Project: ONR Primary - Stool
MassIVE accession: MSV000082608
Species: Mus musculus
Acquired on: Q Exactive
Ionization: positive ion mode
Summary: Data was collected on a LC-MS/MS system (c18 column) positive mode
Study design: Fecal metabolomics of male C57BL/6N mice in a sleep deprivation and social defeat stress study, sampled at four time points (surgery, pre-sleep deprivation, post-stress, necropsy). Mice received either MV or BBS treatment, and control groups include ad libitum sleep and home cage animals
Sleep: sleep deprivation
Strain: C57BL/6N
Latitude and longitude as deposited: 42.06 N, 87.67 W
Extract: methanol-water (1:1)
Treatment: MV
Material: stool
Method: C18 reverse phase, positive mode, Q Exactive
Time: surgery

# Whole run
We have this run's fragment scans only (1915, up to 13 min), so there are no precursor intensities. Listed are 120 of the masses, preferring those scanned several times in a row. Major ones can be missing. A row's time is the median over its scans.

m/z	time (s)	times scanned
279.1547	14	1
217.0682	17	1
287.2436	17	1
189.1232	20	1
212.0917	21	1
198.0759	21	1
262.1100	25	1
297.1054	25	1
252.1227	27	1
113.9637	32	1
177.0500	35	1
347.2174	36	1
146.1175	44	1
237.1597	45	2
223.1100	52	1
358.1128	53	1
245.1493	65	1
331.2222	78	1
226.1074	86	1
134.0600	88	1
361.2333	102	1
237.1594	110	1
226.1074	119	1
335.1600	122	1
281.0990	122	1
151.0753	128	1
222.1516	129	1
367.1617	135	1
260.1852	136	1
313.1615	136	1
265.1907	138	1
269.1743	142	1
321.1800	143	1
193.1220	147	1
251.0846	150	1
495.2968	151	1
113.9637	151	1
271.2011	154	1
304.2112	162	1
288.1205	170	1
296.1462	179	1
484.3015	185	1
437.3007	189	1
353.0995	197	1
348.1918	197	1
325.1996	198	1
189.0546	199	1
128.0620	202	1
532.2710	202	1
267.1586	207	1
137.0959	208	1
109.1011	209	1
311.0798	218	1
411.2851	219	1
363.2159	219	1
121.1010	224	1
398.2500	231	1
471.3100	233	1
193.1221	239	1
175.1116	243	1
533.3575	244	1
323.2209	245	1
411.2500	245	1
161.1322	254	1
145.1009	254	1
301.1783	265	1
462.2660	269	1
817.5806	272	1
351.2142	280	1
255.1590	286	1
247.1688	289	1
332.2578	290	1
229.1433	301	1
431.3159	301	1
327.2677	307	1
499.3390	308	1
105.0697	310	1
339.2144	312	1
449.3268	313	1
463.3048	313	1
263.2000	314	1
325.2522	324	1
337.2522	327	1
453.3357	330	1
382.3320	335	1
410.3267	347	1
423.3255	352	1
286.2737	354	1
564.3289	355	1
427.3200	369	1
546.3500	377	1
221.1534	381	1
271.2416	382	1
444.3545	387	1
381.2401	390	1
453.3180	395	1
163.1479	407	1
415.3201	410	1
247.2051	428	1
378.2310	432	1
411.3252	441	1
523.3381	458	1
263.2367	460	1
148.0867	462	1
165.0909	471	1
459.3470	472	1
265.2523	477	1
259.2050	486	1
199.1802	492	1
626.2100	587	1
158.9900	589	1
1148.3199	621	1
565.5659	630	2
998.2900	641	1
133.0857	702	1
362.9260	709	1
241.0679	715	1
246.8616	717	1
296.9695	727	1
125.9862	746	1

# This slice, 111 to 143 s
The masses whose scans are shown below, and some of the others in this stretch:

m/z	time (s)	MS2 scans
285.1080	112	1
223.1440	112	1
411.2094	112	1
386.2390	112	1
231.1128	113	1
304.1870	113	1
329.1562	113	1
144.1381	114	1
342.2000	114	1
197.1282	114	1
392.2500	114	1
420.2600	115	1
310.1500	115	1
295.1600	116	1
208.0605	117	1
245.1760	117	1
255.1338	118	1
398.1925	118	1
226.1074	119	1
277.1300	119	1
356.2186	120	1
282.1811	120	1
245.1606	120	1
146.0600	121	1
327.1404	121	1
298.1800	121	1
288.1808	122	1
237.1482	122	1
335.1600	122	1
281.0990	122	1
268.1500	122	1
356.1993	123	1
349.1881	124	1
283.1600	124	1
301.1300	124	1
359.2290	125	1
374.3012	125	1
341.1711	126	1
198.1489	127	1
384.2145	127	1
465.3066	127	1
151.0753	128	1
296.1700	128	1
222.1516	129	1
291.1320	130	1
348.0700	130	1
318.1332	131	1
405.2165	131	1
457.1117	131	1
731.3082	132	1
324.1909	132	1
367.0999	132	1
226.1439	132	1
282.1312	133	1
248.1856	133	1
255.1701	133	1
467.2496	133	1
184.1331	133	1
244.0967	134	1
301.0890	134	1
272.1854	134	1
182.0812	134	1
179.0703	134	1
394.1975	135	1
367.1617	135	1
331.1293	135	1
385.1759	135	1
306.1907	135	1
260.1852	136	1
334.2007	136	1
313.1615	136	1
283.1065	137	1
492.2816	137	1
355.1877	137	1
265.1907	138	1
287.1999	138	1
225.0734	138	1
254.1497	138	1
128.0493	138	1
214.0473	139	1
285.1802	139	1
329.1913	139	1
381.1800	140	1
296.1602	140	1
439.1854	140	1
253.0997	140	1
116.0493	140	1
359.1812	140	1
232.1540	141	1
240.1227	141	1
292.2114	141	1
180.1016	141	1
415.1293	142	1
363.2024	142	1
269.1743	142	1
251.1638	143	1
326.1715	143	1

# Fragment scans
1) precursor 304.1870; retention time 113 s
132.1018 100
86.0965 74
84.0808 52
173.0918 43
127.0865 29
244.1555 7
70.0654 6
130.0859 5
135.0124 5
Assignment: Best ion formula, uncertain: C13H26N3O5+.
Peaks: 173.0918: C7H13N2O3+ loss of C6H13NO2; 132.1018: C6H14NO2+ loss of C7H12N2O3; 130.0859: C6H12NO2+ loss of C7H14N2O3; 127.0865: C6H11N2O+ loss of C7H15NO4; 86.0965: C5H12N+; 84.0808: C5H10N+; 70.0654: C4H8N+

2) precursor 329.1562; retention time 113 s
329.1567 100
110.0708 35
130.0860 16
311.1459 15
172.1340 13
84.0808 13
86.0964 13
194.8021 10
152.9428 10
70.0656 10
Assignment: Precursor loses H2O to 311.1459. Tentative formulas, best first: C12H21N6O5+, score 0.75. If right, neutral C12H20N6O5, [M+H]+. Under C12H21N6O5+: fragment formulas: 311.1459 C12H19N6O4+, 172.1340 C9H18NO2+, 130.0860 C6H12NO2+, 110.0708 C5H8N3+, 86.0964 C5H12N+, 84.0808 C5H10N+, 70.0656 C4H8N+. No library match.

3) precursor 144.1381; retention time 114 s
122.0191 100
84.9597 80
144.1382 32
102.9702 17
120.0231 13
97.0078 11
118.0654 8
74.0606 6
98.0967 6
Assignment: Ion formula C8H18NO+; adduct and structure open. Much of the strong signal is not assigned to this ion.

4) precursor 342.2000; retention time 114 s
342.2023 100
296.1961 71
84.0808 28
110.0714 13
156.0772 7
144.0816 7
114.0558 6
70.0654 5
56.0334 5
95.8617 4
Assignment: Best ion formula, uncertain: C16H28N3O5+.
Peaks: 342.2023: precursor; 296.1961: C15H26N3O3+ loss of CH2O2; 156.0772: C6H10N3O2+ loss of C10H18O3; 144.0816: C10H10N+; 114.0558: C5H8NO2+; 110.0714: C5H8N3+; 84.0808: C5H10N+; 70.0654: C4H8N+

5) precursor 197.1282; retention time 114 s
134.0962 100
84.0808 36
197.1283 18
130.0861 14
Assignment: Ion formula C10H17N2O2+; adduct and structure open.
Peaks: 197.1283: precursor; 134.0962: C9H12N+ loss of CH5NO2; 130.0861: C6H12NO2+ loss of C4H5N; 84.0808: C5H10N+ loss of C5H7NO2

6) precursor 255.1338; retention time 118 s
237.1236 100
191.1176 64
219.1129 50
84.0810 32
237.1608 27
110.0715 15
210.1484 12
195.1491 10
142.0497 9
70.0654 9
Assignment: Ion C12H19N2O4+, likely [M+H]+ of C12H18N2O4; structure open.
Peaks: 237.1236: C12H17N2O3+ loss of H2O; 219.1129: C12H15N2O2+ loss of 2 H2O; 191.1176: C11H15N2O+ loss of CH2O2 + H2O; 142.0497: C6H8NO3+ loss of C6H11NO; 84.0810: C5H10N+ loss of C7H9NO4; 70.0654: C4H8N+ loss of C8H11NO4
Structure candidates for C12H18N2O4 [M+H]+, most likely first: pyrraline, NC(CCCCn1c(C=O)ccc1CO)C(=O)O: 0.10; none of these: 0.90

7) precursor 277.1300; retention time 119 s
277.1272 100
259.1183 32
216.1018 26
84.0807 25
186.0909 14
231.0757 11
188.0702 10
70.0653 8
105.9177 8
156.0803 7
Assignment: Tentative formulas, best first: C13H17N4O3+, score 0.73. If right, neutral C13H16N4O3, [M+H]+. Under C13H17N4O3+: assigned ions: 259.1183 C13H15N4O2+, 231.0757 C12H11N2O3+, 188.0702 C11H10NO2+, 186.0909 C12H12NO+, 156.0803 C11H10N+, 84.0807 C5H10N+, 70.0653 C4H8N+. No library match.

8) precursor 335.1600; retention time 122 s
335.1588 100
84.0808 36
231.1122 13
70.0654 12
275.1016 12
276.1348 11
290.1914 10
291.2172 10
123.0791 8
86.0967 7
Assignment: Best ion formula, uncertain: C17H23N2O5+. A better scan would help confirm this.
Peaks: 335.1588: precursor; 276.1348: C16H20O4+•; 275.1016: C14H15N2O4+ loss of C3H8O; 231.1122: C13H15N2O2+ loss of C4H8O3; 86.0967: C5H12N+; 84.0808: C5H10N+; 70.0654: C4H8N+

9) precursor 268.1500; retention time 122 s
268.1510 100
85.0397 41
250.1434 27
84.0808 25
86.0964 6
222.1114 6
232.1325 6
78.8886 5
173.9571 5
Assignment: Fragments with one fitting formula: 86.0964 C5H12N+, 84.0808 C5H10N+. No formula scored well. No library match.

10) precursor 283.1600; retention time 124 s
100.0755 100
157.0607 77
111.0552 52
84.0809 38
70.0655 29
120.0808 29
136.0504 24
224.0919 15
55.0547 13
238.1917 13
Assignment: Fragments with one fitting formula: 120.0808 C8H10N+, 111.0552 C5H7N2O+, 100.0755 C5H10NO+, 84.0809 C5H10N+, 70.0655 C4H8N+, 55.0547 C4H7+. No formula scored well. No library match.

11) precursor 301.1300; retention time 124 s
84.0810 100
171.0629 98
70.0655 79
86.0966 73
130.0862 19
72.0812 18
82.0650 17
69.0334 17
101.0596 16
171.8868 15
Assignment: Fragments with one fitting formula: 130.0862 C6H12NO2+, 101.0596 C5H9O2+, 86.0966 C5H12N+, 84.0810 C5H10N+, 82.0650 C5H8N+, 72.0812 C4H10N+, 70.0655 C4H8N+, 69.0334 C4H5O+. No formula scored well. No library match.

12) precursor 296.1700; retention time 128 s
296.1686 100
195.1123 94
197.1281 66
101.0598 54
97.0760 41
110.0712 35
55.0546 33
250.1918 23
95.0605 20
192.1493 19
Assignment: Fragments with one fitting formula: 110.0712 C5H8N3+, 101.0598 C5H9O2+, 97.0760 C5H9N2+, 95.0605 C5H7N2+, 55.0546 C4H7+. No formula scored well. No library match.

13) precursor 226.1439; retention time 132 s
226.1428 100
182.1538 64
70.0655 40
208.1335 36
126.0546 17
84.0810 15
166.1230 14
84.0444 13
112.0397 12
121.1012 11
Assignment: Ion formula C12H20NO3+; adduct and structure open.
Peaks: 226.1428: precursor; 208.1335: C12H18NO2+ loss of H2O; 182.1538: C11H20NO+ loss of CO2; 166.1230: C10H16NO+ loss of C2H4O2; 126.0546: C6H8NO2+ loss of C6H12O; 121.1012: C9H13+ loss of C3H7NO3; 112.0397: C5H6NO2+ loss of C7H14O; 84.0810: C5H10N+ loss of C7H10O3; 84.0444: C4H6NO+ loss of C8H14O2; 70.0655: C4H8N+ loss of C8H12O3

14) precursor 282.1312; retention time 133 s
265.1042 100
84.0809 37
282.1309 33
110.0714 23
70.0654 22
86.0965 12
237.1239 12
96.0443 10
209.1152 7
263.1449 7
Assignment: Ion C12H21NNaO5+, likely [M+Na]+ of C12H21NO5; structure open. This ion alone may not settle the call.
Peaks: 282.1309: precursor; 265.1042: C12H18NaO5+ loss of NH3; 209.1152: C10H18NaO3+ loss of C2H3NO2; 96.0443: C5H6NO+ loss of C7H15NaO4; 86.0965: C5H12N+ loss of C7H9NaO5; 84.0809: C5H10N+ loss of C7H11NaO5; 70.0654: C4H8N+

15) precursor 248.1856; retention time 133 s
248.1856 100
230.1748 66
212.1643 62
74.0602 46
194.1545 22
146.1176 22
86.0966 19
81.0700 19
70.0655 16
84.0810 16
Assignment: Ion C12H26NO4+, likely [M+H]+ of C12H25NO4; structure open.
Peaks: 248.1856: precursor; 230.1748: C12H24NO3+ loss of H2O; 212.1643: C12H22NO2+ loss of 2 H2O; 194.1545: C12H20NO+ loss of 3 H2O; 146.1176: C7H16NO2+ loss of C5H10O2; 86.0966: C5H12N+ loss of C7H14O4; 84.0810: C5H10N+ loss of C7H16O4; 81.0700: C6H9+; 74.0602: C3H8NO+ loss of C9H18O3; 70.0655: C4H8N+ loss of C8H18O4

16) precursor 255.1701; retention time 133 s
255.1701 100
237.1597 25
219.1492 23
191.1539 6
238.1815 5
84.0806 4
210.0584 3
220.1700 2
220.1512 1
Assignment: Ion C13H23N2O3+, likely [M+H]+ of C13H22N2O3; structure open.
Peaks: 255.1701: precursor; 237.1597: C13H21N2O2+ loss of H2O; 219.1492: C13H19N2O+ loss of 2 H2O; 191.1539: C12H19N2+ loss of CH2O2 + H2O; 84.0806: C5H10N+ loss of C8H13NO3
Structure candidates for C13H22N2O3 [M+H]+, most likely first: O=C(O)CCCCCCCCC(O)c1cnc[nH]1 (in silico): 0.11; none of these: 0.89

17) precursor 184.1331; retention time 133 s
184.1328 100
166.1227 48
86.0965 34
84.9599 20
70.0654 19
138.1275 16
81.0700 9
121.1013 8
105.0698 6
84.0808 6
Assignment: Ion formula C10H18NO2+; adduct and structure open.
Peaks: 184.1328: precursor; 166.1227: C10H16NO+ loss of H2O; 138.1275: C9H16N+ loss of CH2O2; 121.1013: C9H13+ loss of CH5NO2; 105.0698: C8H9+; 86.0965: C5H12N+ loss of C5H6O2; 84.0808: C5H10N+ loss of C5H8O2; 81.0700: C6H9+ loss of C4H9NO2; 70.0654: C4H8N+ loss of C6H10O2

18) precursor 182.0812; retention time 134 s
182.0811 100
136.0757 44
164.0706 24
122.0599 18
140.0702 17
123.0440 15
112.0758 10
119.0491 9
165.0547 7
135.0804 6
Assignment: Ion C9H12NO3+, likely [M+H]+ of C9H11NO3; structure open.
Peaks: 182.0811: precursor; 165.0547: C9H9O3+ loss of NH3; 164.0706: C9H10NO2+ loss of H2O; 140.0702: C7H10NO2+ loss of C2H2O; 136.0757: C8H10NO+ loss of CH2O2; 123.0440: C7H7O2+ loss of C2H5NO; 122.0599: C7H8NO+ loss of C2H4O2; 119.0491: C8H7O+ loss of CH5NO2; 112.0758: C6H10NO+ loss of C3H2O2

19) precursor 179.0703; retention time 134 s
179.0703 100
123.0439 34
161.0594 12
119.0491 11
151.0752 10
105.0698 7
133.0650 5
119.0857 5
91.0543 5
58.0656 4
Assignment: Ion formula C10H11O3+; adduct and structure open.
Peaks: 179.0703: precursor; 161.0594: C10H9O2+ loss of H2O; 151.0752: C9H11O2+ loss of CO; 133.0650: C9H9O+ loss of CH2O2; 123.0439: C7H7O2+ loss of C3H4O; 119.0491: C8H7O+ loss of C2H4O2; 105.0698: C8H9+ loss of C2H2O3; 91.0543: C7H7+ loss of C3H4O3

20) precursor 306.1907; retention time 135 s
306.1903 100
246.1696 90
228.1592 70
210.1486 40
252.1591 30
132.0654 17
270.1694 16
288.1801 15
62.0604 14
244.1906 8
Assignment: Ion C14H28NO6+, likely [M+H]+ of C14H27NO6; structure open.
Peaks: 306.1903: precursor; 288.1801: C14H26NO5+ loss of H2O; 270.1694: C14H24NO4+ loss of 2 H2O; 252.1591: C14H22NO3+ loss of 3 H2O; 246.1696: C12H24NO4+ loss of C2H4O2; 244.1906: C13H26NO3+ loss of CH2O3; 228.1592: C12H22NO3+ loss of C2H6O3; 210.1486: C12H20NO2+; 132.0654: C5H10NO3+ loss of C9H18O3; 62.0604: C2H8NO+

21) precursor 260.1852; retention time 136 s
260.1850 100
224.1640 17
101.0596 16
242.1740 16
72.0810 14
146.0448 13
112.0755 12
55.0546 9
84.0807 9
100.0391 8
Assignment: Ion formula C13H26NO4+; adduct and structure open.
Peaks: 260.1850: precursor; 242.1740: C13H24NO3+ loss of H2O; 224.1640: C13H22NO2+ loss of 2 H2O; 146.0448: C5H8NO4+ loss of C8H18; 112.0755: C6H10NO+ loss of C7H16O3; 101.0596: C5H9O2+ loss of C8H17NO2; 100.0391: C4H6NO2+ loss of C9H20O2; 84.0807: C5H10N+ loss of C8H16O4; 72.0810: C4H10N+ loss of C9H16O4; 55.0546: C4H7+

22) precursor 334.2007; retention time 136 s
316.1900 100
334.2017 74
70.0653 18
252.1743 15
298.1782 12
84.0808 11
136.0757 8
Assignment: Ion C19H28NO4+, likely [M+H]+ of C19H27NO4; structure open.
Peaks: 334.2017: precursor; 316.1900: C19H26NO3+ loss of H2O; 252.1743: C18H22N+; 136.0757: C8H10NO+ loss of C11H18O3; 84.0808: C5H10N+; 70.0653: C4H8N+
Structure candidates for C19H27NO4 [M+H]+, most likely first: Drotebanol, COc1ccc2c(c1OC)C13CCN(C)C(C2)C1(O)CCC(O)C3: 0.46; none of these: 0.54

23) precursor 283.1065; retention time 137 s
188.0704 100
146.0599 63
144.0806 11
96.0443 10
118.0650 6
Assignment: Ion formula C16H15N2O3+; adduct and structure open.
Peaks: 188.0704: C11H10NO2+ loss of C5H5NO; 146.0599: C9H8NO+ loss of C7H7NO2; 144.0806: C10H10N+ loss of C6H5NO3; 118.0650: C8H8N+ loss of C8H7NO3; 96.0443: C5H6NO+ loss of C11H9NO2
Structure candidates for C16H15N2O3 [M]+, most likely first: O=C(O)C(Cc1c[nH]c2ccccc12)[n+]1cccc(O)c1 (in silico): 0.23; none of these: 0.77

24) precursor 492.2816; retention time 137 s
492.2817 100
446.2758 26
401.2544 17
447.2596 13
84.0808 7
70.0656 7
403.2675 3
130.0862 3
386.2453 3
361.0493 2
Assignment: Ion C24H38N5O6+, likely [M+H]+ of C24H37N5O6; structure open.
Peaks: 492.2817: precursor; 447.2596: C23H35N4O5+ loss of CH3NO; 446.2758: C23H36N5O4+ loss of CH2O2; 401.2544: C22H33N4O3+ loss of C2H5NO3; 130.0862: C6H12NO2+; 84.0808: C5H10N+; 70.0656: C4H8N+
Structure candidates for C24H37N5O6 [M+H]+, most likely first: O=COCN1CCCN2CCN(CC(=O)O)CCCN(CC1)CC(Cc1ccc([N+](=O)[O-])cc1)C2: 0.35; none of these: 0.65

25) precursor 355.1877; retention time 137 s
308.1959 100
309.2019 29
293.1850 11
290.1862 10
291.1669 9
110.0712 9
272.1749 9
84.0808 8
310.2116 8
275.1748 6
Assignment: Best ion formula, uncertain: C20H28NaO4+. The call may need more than this one scan.

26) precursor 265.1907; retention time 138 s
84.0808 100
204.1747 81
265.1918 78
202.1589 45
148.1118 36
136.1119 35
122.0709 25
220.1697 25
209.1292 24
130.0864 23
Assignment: Best ion formula, uncertain: C15H25N2O2+. Likely class: Carboxylic acids and derivatives.
Peaks: 265.1918: precursor; 220.1697: C14H22NO+ loss of CH3NO; 209.1292: C11H17N2O2+ loss of C4H8; 204.1747: C14H22N+ loss of CH3NO2; 202.1589: C14H20N+ loss of CH5NO2; 148.1118: C10H14N+ loss of C5H11NO2; 136.1119: C9H14N+ loss of C6H11NO2; 130.0864: C6H12NO2+ loss of C9H13N; 84.0808: C5H10N+ loss of C10H15NO2

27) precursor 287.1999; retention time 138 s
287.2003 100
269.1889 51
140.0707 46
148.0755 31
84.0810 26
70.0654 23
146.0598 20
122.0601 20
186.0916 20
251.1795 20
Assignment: Precursor loses H2O to 269.1889, 2 H2O to 251.1795. Fragments with one fitting formula: 84.0810 C5H10N+, 70.0654 C4H8N+. No formula scored well. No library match.

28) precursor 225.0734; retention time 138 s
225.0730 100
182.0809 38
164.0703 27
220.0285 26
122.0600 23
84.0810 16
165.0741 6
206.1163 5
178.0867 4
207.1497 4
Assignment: Fragments with one fitting formula: 122.0600 C7H8NO+. No formula scored well. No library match.

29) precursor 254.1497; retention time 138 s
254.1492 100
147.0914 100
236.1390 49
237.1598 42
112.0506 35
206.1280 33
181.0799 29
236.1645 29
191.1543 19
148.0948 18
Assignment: Best ion formula, uncertain: C12H20N3O3+. A better scan would help confirm this.
Peaks: 254.1492: precursor; 236.1390: C12H18N3O2+ loss of H2O; 206.1280: C11H16N3O+ loss of CH4O2; 147.0914: C9H11N2+ loss of C3H9NO3; 112.0506: C4H6N3O+ loss of C8H14O2

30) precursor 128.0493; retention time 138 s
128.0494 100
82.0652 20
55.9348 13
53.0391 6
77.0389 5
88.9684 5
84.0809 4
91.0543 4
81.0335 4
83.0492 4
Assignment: Ion formula C9H6N+; adduct and structure open. This ion alone may not settle the call.

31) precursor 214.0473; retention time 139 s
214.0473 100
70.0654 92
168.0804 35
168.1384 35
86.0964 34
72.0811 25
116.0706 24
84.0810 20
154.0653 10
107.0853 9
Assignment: Best ion formula, uncertain: C10H9NNaO3+. This ion alone may not settle the call.

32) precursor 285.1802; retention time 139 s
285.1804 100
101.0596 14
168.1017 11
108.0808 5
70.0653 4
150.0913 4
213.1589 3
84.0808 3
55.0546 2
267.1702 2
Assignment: Best ion formula, uncertain: C14H25N2O4+.
Peaks: 285.1804: precursor; 267.1702: C14H23N2O3+ loss of H2O; 213.1589: C11H21N2O2+ loss of C3H4O2; 168.1017: C9H14NO2+ loss of C5H11NO2; 150.0913: C9H12NO+ loss of C5H13NO3; 108.0808: C7H10N+ loss of C7H15NO4; 101.0596: C5H9O2+ loss of C9H16N2O2; 84.0808: C5H10N+; 70.0653: C4H8N+; 55.0546: C4H7+
Structure candidates for C14H24N2O4 [M+H]+, most likely first: O=C(O)CCCCN=CCCC=NCCCCC(=O)O (in silico): 0.13; none of these: 0.87

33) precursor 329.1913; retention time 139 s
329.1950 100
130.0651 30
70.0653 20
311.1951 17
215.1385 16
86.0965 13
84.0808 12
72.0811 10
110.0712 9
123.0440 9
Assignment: Fragments with one fitting formula: 123.0440 C7H7O2+, 110.0712 C5H8N3+, 86.0965 C5H12N+, 84.0808 C5H10N+, 72.0811 C4H10N+, 70.0653 C4H8N+. No formula scored well. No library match.

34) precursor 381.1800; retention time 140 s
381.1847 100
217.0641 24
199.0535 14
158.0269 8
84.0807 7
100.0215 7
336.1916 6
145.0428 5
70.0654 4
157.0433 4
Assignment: Fragments with one fitting formula: 84.0807 C5H10N+, 70.0654 C4H8N+. Tentative formulas, best first: C14H29N4O6S+, score 0.12. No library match.

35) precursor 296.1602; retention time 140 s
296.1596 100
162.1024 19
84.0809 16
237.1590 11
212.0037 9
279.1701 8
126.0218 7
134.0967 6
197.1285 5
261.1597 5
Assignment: Best ion formula, uncertain: C14H22N3O4+.
Peaks: 296.1596: precursor; 237.1590: C13H21N2O2+ loss of CHNO2; 197.1285: C10H17N2O2+ loss of C4H5NO2; 162.1024: C9H12N3+ loss of C5H10O4; 134.0967: C9H12N+ loss of C5H10N2O4; 84.0809: C5H10N+

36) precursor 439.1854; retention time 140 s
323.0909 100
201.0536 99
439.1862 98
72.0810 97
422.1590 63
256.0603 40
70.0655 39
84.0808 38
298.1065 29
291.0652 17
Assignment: Best ion formula, uncertain: C24H27N2O6+.
Peaks: 439.1862: precursor; 422.1590: C24H24NO6+ loss of NH3; 323.0909: C19H15O5+ loss of C5H12N2O; 298.1065: C17H16NO4+ loss of C7H11NO2; 291.0652: C18H11O4+ loss of C6H16N2O2; 256.0603: C14H10NO4+ loss of C10H17NO2; 201.0536: C12H9O3+; 84.0808: C5H10N+; 72.0810: C4H10N+; 70.0655: C4H8N+

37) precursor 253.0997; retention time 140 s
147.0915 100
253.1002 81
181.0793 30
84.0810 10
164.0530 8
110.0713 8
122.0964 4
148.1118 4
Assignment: Ion C12H17N2O2S+, likely [M+H]+ of C12H16N2O2S; structure open. Likely class: Benzene and substituted derivatives.
Peaks: 253.1002: precursor; 181.0793: C9H13N2S+ loss of C3H4O2; 164.0530: C9H10NS+ loss of C3H7NO2; 148.1118: C10H14N+ loss of C2H3NO2S; 147.0915: C9H11N2+ loss of C3H6O2S; 122.0964: C8H12N+ loss of C4H5NO2S; 84.0810: C5H10N+ loss of C7H7NO2S
Structure candidates for C12H16N2O2S [M+H]+, most likely first: Cc1cccc(C)c1N=C(N)SCCC(=O)O (in silico): 0.17; none of these: 0.83

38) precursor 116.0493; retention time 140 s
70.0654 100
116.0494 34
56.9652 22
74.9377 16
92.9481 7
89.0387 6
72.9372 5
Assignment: Best ion formula, uncertain: C8H6N+. Possibly formed in the source. Much of the strong signal is not assigned to this ion.

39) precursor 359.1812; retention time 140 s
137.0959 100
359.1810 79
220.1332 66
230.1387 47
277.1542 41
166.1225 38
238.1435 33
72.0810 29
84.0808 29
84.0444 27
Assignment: Best ion formula, uncertain: C16H27N2O7+.
Peaks: 359.1810: precursor; 277.1542: C15H21N2O3+; 238.1435: C13H20NO3+ loss of C3H7NO4; 230.1387: C11H20NO4+ loss of C5H7NO3; 220.1332: C13H18NO2+ loss of C3H9NO5; 166.1225: C10H16NO+ loss of C6H11NO6; 137.0959: C9H13O+; 84.0808: C5H10N+; 84.0444: C4H6NO+; 72.0810: C4H10N+

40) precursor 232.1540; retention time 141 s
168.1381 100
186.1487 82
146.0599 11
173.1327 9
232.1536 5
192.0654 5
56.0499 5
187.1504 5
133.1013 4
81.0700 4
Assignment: Ion formula C11H22NO4+; adduct and structure open. Likely class: Carboxylic acids and derivatives.
Peaks: 232.1536: precursor; 186.1487: C10H20NO2+ loss of CH2O2; 168.1381: C10H18NO+ loss of CH2O2 + H2O; 133.1013: C10H13+; 81.0700: C6H9+ loss of C5H13NO4; 56.0499: C3H6N+ loss of C8H16O4

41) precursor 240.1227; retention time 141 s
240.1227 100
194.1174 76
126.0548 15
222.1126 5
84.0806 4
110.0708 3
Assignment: Ion C12H18NO4+, likely [M+H]+ of C12H17NO4; structure open. Likely class: Carboxylic acids and derivatives.
Peaks: 240.1227: precursor; 222.1126: C12H16NO3+ loss of H2O; 194.1174: C11H16NO2+ loss of CH2O2; 126.0548: C6H8NO2+ loss of C6H10O2; 84.0806: C5H10N+ loss of C7H8O4

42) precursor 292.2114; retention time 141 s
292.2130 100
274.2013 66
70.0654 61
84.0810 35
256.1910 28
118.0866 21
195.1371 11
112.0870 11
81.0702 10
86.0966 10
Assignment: Ion C14H30NO5+, likely [M+H]+ of C14H29NO5; structure open.
Peaks: 292.2130: precursor; 274.2013: C14H28NO4+ loss of H2O; 256.1910: C14H26NO3+ loss of 2 H2O; 195.1371: C12H19O2+; 118.0866: C5H12NO2+ loss of C9H18O3; 86.0966: C5H12N+; 84.0810: C5H10N+; 81.0702: C6H9+; 70.0654: C4H8N+

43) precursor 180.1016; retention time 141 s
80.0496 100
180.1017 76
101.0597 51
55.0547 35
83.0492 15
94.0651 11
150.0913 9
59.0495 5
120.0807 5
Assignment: Ion formula C10H14NO2+; adduct and structure open.
Peaks: 180.1017: precursor; 150.0913: C9H12NO+ loss of CH2O; 120.0807: C8H10N+ loss of C2H4O2; 101.0597: C5H9O2+ loss of C5H5N; 94.0651: C6H8N+ loss of C4H6O2; 83.0492: C5H7O+ loss of C5H7NO; 80.0496: C5H6N+ loss of C5H8O2; 59.0495: C3H7O+ loss of C7H7NO; 55.0547: C4H7+ loss of C6H7NO2
Structure candidates for C10H14NO2 [M]+, most likely first: carboxybutylpyridinium, O=C(O)CCCC[n+]1ccccc1: 0.29; none of these: 0.71

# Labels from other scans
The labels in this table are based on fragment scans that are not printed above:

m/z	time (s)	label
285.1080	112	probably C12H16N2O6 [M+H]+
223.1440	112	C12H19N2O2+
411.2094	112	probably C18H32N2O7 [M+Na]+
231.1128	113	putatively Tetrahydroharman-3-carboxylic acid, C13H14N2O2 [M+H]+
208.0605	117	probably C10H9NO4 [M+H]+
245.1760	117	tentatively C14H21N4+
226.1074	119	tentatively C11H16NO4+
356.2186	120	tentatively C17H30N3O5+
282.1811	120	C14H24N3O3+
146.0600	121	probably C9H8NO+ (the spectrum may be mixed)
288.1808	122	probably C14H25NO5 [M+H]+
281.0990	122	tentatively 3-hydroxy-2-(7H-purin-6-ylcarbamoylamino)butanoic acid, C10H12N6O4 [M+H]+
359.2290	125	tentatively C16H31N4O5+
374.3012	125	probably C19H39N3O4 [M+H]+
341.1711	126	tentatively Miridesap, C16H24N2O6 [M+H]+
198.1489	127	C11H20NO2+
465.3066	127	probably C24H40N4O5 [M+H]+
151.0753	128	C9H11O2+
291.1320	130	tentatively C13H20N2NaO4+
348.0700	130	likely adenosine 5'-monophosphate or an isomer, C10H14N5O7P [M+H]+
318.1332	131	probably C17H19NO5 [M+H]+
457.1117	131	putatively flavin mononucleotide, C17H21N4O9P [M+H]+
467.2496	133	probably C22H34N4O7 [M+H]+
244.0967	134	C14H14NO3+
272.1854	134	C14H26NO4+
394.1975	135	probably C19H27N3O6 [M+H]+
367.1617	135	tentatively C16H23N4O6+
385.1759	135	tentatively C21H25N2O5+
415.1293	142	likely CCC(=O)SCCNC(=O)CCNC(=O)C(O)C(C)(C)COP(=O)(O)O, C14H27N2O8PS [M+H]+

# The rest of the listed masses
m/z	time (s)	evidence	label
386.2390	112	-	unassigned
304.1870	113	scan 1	tentatively C13H26N3O5+
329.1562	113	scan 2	unassigned
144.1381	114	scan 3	probably C8H18NO+ (the spectrum may be mixed)
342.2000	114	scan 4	tentatively C16H28N3O5+
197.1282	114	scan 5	C10H17N2O2+
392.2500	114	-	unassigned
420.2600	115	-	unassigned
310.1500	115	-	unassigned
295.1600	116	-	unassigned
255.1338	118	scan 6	probably C12H18N2O4 [M+H]+
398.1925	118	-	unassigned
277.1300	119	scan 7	unassigned
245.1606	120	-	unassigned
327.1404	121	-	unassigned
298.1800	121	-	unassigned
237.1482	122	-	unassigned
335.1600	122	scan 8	tentatively C17H23N2O5+
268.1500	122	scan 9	unassigned
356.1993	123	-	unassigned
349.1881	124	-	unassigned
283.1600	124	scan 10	unassigned
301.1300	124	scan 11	unassigned
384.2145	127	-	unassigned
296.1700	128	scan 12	unassigned
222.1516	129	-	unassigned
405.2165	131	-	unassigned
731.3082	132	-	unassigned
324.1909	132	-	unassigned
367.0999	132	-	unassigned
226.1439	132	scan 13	C12H20NO3+
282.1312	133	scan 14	probably C12H21NO5 [M+Na]+
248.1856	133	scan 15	probably C12H25NO4 [M+H]+
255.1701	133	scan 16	probably C13H22N2O3 [M+H]+
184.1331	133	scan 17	C10H18NO2+
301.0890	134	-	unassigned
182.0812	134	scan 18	probably C9H11NO3 [M+H]+
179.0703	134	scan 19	C10H11O3+
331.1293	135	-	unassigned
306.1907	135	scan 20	probably C14H27NO6 [M+H]+
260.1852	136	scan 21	C13H26NO4+
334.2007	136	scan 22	probably C19H27NO4 [M+H]+
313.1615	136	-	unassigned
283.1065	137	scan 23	C16H15N2O3+
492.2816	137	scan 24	probably C24H37N5O6 [M+H]+
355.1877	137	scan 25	tentatively C20H28NaO4+
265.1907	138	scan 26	tentatively C15H25N2O2+
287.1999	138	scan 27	unassigned
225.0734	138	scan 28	unassigned
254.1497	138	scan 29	tentatively C12H20N3O3+
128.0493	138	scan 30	probably C9H6N+
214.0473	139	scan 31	tentatively C10H9NNaO3+
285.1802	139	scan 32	tentatively C14H25N2O4+
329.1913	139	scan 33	unassigned
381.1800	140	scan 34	unassigned
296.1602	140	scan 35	tentatively C14H22N3O4+
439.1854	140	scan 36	tentatively C24H27N2O6+
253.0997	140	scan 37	probably C12H16N2O2S [M+H]+
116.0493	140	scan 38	tentatively C8H6N+ (the spectrum may be mixed)
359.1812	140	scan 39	tentatively C16H27N2O7+
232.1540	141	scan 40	C11H22NO4+
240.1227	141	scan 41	probably C12H17NO4 [M+H]+
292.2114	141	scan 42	probably C14H29NO5 [M+H]+
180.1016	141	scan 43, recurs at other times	C10H14NO2+ (perhaps background, or a peak's tail)
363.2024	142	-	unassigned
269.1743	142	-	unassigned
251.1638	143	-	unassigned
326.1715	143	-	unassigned